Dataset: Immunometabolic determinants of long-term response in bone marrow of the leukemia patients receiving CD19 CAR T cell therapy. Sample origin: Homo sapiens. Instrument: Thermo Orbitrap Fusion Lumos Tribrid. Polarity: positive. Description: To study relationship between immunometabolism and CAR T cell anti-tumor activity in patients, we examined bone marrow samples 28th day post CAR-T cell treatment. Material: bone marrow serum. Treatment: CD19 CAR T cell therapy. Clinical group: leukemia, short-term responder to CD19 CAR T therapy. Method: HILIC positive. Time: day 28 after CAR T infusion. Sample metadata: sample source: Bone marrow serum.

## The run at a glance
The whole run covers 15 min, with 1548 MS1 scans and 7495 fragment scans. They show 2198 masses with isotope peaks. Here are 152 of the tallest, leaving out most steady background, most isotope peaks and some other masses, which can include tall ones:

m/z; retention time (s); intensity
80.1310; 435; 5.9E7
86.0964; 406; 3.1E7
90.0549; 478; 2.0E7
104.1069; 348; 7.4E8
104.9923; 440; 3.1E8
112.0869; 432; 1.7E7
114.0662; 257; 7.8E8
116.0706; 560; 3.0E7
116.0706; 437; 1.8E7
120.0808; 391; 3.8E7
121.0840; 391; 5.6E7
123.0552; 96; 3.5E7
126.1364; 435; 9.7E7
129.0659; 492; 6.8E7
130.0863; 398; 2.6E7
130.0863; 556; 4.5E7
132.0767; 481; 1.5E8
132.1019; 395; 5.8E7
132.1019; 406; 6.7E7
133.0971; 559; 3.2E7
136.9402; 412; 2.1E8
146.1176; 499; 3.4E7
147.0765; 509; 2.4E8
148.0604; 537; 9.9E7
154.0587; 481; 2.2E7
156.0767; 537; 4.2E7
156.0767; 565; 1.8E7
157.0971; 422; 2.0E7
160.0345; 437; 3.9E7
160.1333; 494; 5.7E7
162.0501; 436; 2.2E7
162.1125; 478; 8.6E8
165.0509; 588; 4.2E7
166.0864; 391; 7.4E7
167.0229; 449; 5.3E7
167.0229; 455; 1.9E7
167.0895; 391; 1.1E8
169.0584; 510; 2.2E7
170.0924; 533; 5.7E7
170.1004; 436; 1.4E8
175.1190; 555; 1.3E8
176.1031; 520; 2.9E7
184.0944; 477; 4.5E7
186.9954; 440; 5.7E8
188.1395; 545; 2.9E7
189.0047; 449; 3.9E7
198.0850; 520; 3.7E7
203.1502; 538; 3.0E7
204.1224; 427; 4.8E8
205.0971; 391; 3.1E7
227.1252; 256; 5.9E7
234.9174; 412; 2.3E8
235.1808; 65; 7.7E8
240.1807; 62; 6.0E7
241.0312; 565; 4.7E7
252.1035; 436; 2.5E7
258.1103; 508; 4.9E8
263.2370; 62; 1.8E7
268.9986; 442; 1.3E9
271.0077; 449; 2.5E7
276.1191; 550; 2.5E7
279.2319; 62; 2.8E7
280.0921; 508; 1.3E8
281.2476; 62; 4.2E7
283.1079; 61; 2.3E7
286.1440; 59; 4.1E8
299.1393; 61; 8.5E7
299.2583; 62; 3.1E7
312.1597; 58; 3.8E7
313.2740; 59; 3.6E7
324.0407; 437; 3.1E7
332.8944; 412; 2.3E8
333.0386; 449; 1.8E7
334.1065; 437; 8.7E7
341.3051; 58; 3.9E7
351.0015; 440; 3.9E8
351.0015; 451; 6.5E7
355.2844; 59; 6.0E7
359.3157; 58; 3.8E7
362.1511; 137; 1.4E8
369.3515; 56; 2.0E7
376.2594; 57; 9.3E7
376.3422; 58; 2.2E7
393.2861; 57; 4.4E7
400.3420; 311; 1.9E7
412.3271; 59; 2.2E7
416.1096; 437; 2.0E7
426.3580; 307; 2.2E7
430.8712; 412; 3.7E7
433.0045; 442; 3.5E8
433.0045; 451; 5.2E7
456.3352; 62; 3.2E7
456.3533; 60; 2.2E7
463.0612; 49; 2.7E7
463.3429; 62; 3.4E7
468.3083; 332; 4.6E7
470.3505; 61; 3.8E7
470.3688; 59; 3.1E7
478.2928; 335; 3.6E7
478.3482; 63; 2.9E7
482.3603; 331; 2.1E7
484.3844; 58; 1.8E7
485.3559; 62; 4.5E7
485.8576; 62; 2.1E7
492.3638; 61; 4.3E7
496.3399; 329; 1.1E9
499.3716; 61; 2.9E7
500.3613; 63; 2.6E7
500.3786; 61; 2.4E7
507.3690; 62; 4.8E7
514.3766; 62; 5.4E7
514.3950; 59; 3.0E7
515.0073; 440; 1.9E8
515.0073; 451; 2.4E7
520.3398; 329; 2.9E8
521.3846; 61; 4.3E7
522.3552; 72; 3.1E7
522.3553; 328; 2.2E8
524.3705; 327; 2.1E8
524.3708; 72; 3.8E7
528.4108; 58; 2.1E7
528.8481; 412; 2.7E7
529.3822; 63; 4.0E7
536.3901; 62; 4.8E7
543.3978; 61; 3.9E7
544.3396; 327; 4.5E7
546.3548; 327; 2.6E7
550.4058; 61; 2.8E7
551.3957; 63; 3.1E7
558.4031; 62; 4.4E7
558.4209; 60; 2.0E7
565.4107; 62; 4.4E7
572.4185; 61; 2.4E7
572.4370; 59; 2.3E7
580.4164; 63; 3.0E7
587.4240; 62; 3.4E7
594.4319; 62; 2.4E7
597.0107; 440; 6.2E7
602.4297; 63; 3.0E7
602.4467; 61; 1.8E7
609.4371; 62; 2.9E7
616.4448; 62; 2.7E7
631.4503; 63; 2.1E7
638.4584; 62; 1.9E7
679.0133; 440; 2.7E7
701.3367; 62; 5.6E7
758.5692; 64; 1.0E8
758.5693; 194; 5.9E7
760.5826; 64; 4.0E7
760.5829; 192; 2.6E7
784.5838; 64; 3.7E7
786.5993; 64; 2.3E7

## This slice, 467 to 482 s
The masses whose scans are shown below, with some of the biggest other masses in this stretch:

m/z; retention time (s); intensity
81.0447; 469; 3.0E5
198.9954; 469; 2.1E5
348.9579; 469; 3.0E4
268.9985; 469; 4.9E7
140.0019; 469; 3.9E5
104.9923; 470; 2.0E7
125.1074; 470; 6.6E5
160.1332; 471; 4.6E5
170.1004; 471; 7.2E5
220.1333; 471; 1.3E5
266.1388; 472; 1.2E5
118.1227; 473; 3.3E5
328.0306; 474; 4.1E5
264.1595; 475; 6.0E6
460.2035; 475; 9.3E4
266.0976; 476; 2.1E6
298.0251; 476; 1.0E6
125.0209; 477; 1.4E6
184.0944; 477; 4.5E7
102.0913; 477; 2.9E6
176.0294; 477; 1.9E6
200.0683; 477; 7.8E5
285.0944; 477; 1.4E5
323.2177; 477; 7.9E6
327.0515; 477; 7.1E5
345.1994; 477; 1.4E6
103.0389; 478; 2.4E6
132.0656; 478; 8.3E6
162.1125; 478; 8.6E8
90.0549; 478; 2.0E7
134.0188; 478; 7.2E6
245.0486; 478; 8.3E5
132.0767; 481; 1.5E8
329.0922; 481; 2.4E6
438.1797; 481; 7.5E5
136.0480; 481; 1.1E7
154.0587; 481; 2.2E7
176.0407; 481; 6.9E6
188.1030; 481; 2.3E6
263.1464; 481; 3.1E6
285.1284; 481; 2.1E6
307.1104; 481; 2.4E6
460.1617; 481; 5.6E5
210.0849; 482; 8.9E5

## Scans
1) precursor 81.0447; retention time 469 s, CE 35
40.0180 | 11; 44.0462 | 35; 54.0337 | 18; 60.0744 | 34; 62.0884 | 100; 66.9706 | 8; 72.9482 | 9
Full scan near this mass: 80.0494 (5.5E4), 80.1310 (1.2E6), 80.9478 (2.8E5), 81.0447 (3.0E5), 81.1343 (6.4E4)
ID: Tentative composition C4H5N2+. Some main peaks are unassigned, so the spectrum may be mixed. The spectrum may be mixed.

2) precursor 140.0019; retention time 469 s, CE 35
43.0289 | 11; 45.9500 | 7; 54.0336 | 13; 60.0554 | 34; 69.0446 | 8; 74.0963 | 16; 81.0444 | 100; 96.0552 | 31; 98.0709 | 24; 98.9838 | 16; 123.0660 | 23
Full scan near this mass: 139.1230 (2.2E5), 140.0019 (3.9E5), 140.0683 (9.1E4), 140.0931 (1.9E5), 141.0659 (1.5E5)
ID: No confident formula. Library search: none.

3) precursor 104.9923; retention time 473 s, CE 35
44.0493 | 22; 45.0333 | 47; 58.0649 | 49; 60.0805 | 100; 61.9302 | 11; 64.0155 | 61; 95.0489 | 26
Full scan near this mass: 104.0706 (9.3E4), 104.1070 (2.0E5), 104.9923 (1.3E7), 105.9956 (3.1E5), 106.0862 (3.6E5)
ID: No confident formula. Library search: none.

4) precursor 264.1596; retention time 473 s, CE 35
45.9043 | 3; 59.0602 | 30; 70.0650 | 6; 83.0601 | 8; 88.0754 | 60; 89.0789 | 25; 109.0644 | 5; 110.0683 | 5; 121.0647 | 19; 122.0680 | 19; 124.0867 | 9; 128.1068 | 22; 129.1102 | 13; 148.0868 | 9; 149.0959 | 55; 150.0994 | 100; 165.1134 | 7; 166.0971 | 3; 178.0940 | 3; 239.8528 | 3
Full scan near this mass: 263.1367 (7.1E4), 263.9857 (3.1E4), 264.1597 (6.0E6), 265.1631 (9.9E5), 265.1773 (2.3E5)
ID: C15H22NO3+; most likely C15H21NO3 as [M+H]+. No structure assigned. Some main peaks are unassigned, so the spectrum may be mixed.

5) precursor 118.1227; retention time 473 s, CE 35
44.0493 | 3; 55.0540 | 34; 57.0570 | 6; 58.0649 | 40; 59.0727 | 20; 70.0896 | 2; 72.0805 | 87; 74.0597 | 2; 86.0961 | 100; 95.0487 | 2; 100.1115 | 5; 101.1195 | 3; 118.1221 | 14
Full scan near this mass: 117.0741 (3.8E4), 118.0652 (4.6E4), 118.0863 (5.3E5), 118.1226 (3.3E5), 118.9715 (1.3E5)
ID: C6H16NO+; most likely C6H15NO as [M+H]+. No structure assigned. (p = 0.77) The spectrum may be mixed.
Peaks:
- 118.1221 = C6H16NO+ precursor
- 100.1115 = C6H14N+ loss of H2O
- 86.0961 = C5H12N+ loss of CH4O
- 72.0805 = C4H10N+ loss of C2H6O
- 58.0649 = C3H8N+ loss of C3H8O
- 55.0540 = C4H7+

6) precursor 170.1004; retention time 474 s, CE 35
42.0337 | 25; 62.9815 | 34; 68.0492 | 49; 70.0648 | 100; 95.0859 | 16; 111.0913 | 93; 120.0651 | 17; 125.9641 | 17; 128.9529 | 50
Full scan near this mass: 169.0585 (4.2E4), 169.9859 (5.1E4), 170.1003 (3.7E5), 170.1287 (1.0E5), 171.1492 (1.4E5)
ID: Small ions: 70.0648 C4H8N+, 68.0492 C4H6N+, 42.0337 C2H4N+. Possible markers: 70.0648 (proline immonium). No confident formula. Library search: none.

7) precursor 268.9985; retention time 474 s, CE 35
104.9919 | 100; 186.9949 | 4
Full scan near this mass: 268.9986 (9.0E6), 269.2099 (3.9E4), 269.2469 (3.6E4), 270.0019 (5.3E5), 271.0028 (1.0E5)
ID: Probably not a sample metabolite as such: salt cluster ion, C6H9O6Na4+. (p = 0.97)

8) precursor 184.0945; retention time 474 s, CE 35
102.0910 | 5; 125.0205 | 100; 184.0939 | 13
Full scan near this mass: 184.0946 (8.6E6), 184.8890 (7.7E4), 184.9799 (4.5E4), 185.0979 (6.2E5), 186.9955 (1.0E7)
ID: Tentatively Carnitine, C[N+](C)(C)CC(O)CC(=O)O (C7H15NO3, [M+Na]+). This scan alone may not settle the call. (p = 0.67).
Peaks:
- 184.0939 = C7H15NNaO3+ precursor
- 125.0205 = C4H6NaO3+ loss of C3H9N
- 102.0910 = C5H12NO+ loss of C2H3NaO2
Structure candidates for C7H16NO3 [M+Na]+, most likely first:
- Carnitine, C[N+](C)(C)CC(O)CC(=O)O (0.67)
- other (0.33)

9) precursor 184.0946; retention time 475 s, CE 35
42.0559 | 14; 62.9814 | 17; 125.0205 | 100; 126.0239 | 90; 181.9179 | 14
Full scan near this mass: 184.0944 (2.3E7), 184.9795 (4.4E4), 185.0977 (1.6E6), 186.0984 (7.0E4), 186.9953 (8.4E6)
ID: Composition C7H15NNaO3+; not identified further. This ion alone may not settle the call. Some main peaks are unassigned, so the spectrum may be mixed.

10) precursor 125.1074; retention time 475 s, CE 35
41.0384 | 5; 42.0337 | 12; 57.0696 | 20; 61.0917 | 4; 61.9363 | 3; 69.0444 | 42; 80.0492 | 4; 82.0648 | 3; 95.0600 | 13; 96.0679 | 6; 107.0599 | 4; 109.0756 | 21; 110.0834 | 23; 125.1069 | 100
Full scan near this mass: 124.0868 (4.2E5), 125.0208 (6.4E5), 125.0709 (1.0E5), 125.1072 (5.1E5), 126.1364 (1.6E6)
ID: Composition C7H13N2+; not identified further. (p = 1.00). Class: Azoles.
Peaks:
- 125.1069 = C7H13N2+ precursor
- 109.0756 = C6H9N2+ loss of CH4
- 95.0600 = C5H7N2+ loss of C2H6
- 82.0648 = C5H8N+ loss of C2H5N
- 80.0492 = C5H6N+ loss of C2H7N
- 69.0444 = C3H5N2+ loss of C4H8
- 57.0696 = C4H9+ loss of C3H4N2
- 42.0337 = C2H4N+ loss of C5H9N
- 41.0384 = C3H5+ loss of C4H8N2

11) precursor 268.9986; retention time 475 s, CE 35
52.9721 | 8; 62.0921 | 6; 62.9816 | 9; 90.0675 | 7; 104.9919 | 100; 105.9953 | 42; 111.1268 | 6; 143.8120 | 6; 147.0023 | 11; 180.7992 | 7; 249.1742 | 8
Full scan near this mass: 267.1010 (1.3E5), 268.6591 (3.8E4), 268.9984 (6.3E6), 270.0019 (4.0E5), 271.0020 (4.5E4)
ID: Probably not a sample metabolite as such: salt cluster ion, C6H9O6Na4+. (p = 0.97)

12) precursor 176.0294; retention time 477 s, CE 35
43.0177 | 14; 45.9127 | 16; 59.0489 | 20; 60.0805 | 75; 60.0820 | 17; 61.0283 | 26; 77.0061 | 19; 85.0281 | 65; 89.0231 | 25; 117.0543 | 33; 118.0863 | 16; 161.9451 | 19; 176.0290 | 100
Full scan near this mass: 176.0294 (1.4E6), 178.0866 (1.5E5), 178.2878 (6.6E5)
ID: No confident formula. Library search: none.

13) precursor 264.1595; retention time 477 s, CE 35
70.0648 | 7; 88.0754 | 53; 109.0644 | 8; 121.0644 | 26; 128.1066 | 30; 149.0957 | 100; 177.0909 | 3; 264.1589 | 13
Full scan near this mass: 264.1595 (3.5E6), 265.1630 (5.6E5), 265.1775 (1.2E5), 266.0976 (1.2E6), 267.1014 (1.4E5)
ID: Composition C15H22NO3+; not identified further. (p = 1.00). Class: Organooxygen compounds.
Peaks:
- 264.1589 = C15H22NO3+ precursor
- 149.0957 = C10H13O+
- 128.1066 = C7H14NO+
- 121.0644 = C8H9O+
- 109.0644 = C7H9O+
- 88.0754 = C4H10NO+
- 70.0648 = C4H8N+

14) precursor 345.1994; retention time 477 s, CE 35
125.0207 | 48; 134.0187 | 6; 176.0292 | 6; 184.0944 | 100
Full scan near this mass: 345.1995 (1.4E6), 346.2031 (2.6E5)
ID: Elutes with scan 8, and together they fit one molecule, C7H15NO3, as [M+Na]+ there and [2M+Na]+ here. Tentatively Carnitine, C[N+](C)(C)CC(O)CC(=O)O (C7H15NO3, [2M+Na]+). This ion alone may not settle the call. (p = 0.66).
Peaks:
- 184.0944 = C7H15NNaO3+
- 125.0207 = C4H6NaO3+

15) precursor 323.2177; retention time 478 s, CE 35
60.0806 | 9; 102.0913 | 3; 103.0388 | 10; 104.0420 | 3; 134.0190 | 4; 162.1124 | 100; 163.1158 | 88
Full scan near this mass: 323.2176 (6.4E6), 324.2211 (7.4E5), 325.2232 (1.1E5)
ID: Elutes with scan 8, and together they fit one molecule, C7H15NO3, as [M+Na]+ there and [2M+H]+ here. The ion is then C14H31N2O6+.
Peaks:
- 162.1124 = C7H16NO3+
- 103.0388 = C4H7O3+
- 60.0806 = C3H10N+

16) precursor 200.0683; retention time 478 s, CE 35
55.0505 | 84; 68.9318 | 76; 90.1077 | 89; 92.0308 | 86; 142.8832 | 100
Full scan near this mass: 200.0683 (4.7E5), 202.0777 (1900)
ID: Elutes with scan 8, and the two masses fit one molecule, C7H15NO3, as [M+Na]+ there and [M+K]+ here. That would make the ion C7H15KNO3+.

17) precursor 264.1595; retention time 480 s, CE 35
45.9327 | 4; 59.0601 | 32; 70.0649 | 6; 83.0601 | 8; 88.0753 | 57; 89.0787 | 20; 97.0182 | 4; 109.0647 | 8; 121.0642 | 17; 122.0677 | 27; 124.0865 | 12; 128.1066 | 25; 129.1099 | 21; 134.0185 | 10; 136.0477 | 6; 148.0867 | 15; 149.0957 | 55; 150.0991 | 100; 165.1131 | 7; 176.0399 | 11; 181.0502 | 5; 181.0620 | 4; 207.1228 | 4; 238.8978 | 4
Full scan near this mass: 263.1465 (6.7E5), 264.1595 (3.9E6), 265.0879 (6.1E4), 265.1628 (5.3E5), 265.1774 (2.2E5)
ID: C15H22NO3+; most likely C15H21NO3 as [M+H]+. No structure assigned. Some main peaks are unassigned, so the spectrum may be mixed.

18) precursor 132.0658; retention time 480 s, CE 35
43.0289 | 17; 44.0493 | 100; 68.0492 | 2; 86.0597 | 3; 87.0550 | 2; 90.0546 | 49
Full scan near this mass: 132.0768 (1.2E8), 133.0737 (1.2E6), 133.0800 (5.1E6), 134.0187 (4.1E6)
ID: Tentatively N-acetylalanine, CC(=O)NC(C)C(=O)O (C5H9NO3, [M+H]+). (p = 0.62) Class: Carboxylic acids and derivatives. The spectrum may be mixed.
Peaks:
- 90.0546 = C3H8NO2+ loss of C2H2O
- 44.0493 = C2H6N+ loss of C3H4O3
Structure candidates for C5H9NO3 [M+H]+, most likely first:
- N-acetylalanine, CC(=O)NC(C)C(=O)O (0.62)
- other (0.38)

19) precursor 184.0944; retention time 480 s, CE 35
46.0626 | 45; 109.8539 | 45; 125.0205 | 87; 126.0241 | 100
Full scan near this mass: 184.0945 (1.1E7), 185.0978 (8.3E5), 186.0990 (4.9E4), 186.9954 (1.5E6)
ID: Composition C7H15NNaO3+; not identified further. This ion alone may not settle the call. Some main peaks are unassigned, so the spectrum may be mixed.

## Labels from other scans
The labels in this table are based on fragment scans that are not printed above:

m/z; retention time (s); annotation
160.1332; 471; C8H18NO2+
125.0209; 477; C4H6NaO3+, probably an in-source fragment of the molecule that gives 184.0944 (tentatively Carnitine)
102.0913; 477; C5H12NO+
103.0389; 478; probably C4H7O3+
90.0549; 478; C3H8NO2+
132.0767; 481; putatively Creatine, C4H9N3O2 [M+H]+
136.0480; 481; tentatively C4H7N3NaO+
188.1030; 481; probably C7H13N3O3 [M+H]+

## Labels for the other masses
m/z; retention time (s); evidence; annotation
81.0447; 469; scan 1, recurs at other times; tentatively C4H5N2+ (the spectrum may be mixed) (perhaps background, or a peak's tail)
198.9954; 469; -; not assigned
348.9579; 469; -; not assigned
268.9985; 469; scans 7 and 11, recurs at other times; probably a salt cluster ion (perhaps background, or a peak's tail)
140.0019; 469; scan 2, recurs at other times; not assigned (perhaps background, or a peak's tail)
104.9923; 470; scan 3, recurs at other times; not assigned (perhaps background, or a peak's tail)
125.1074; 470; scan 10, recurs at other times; C7H13N2+ (perhaps background, or a peak's tail)
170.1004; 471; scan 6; not assigned
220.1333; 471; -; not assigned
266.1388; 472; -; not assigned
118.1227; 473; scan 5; probably C6H15NO [M+H]+ (the spectrum may be mixed)
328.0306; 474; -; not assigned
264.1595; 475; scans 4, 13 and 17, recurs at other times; probably C15H21NO3 [M+H]+ (the spectrum may be mixed) (perhaps background, or a peak's tail)
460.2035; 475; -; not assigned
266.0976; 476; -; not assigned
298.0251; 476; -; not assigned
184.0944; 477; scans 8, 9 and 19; tentatively Carnitine, C7H15NO3 [M+Na]+
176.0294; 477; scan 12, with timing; probably [M+2Na-H]+ of the molecule that gives 132.0656 (tentatively N-acetylalanine)
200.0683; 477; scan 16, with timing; probably [M+K]+ of the molecule that gives 184.0944 (tentatively Carnitine)
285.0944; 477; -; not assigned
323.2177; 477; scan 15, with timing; probably [2M+H]+ of the molecule that gives 184.0944 (tentatively Carnitine)
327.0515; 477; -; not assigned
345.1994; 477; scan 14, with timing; probably [2M+Na]+ of the molecule that gives 184.0944 (tentatively Carnitine)
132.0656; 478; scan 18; tentatively N-acetylalanine, C5H9NO3 [M+H]+ (the spectrum may be mixed)
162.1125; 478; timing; probably [M+H]+ of the molecule that gives 184.0944 (tentatively Carnitine)
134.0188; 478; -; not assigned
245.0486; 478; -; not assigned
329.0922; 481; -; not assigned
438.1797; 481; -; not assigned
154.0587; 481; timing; probably [M+Na]+ of the molecule that gives 132.0767 (putatively Creatine)
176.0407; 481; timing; probably [M+2Na-H]+ of the molecule that gives 132.0767 (putatively Creatine)
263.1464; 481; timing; probably [2M+H]+ of the molecule that gives 132.0767 (putatively Creatine)
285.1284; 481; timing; probably [2M+Na]+ of the molecule that gives 132.0767 (putatively Creatine)
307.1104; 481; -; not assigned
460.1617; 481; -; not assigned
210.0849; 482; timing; probably [M+Na]+ of the molecule that gives 188.1030 (C7H13N3O3)

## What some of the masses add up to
- At 477 s, 6 masses probably come from one molecule, tentatively Carnitine (C7H15NO3): 184.0944 [M+Na]+, 162.1125 [M+H]+, 200.0683 [M+K]+, 323.2177 [2M+H]+, 345.1994 [2M+Na]+ and 125.0209 fragment.
- At 478 s, 2 masses probably come from one molecule, tentatively N-acetylalanine (C5H9NO3): 132.0656 [M+H]+ and 176.0294 [M+2Na-H]+.
- At 481 s, 5 masses probably come from one molecule, putatively Creatine (C4H9N3O2): 132.0767 [M+H]+, 154.0587 [M+Na]+, 176.0407 [M+2Na-H]+, 263.1464 [2M+H]+ and 285.1284 [2M+Na]+.
- At 481 s, 2 masses probably come from one molecule, C7H13N3O3: 188.1030 [M+H]+ and 210.0849 [M+Na]+.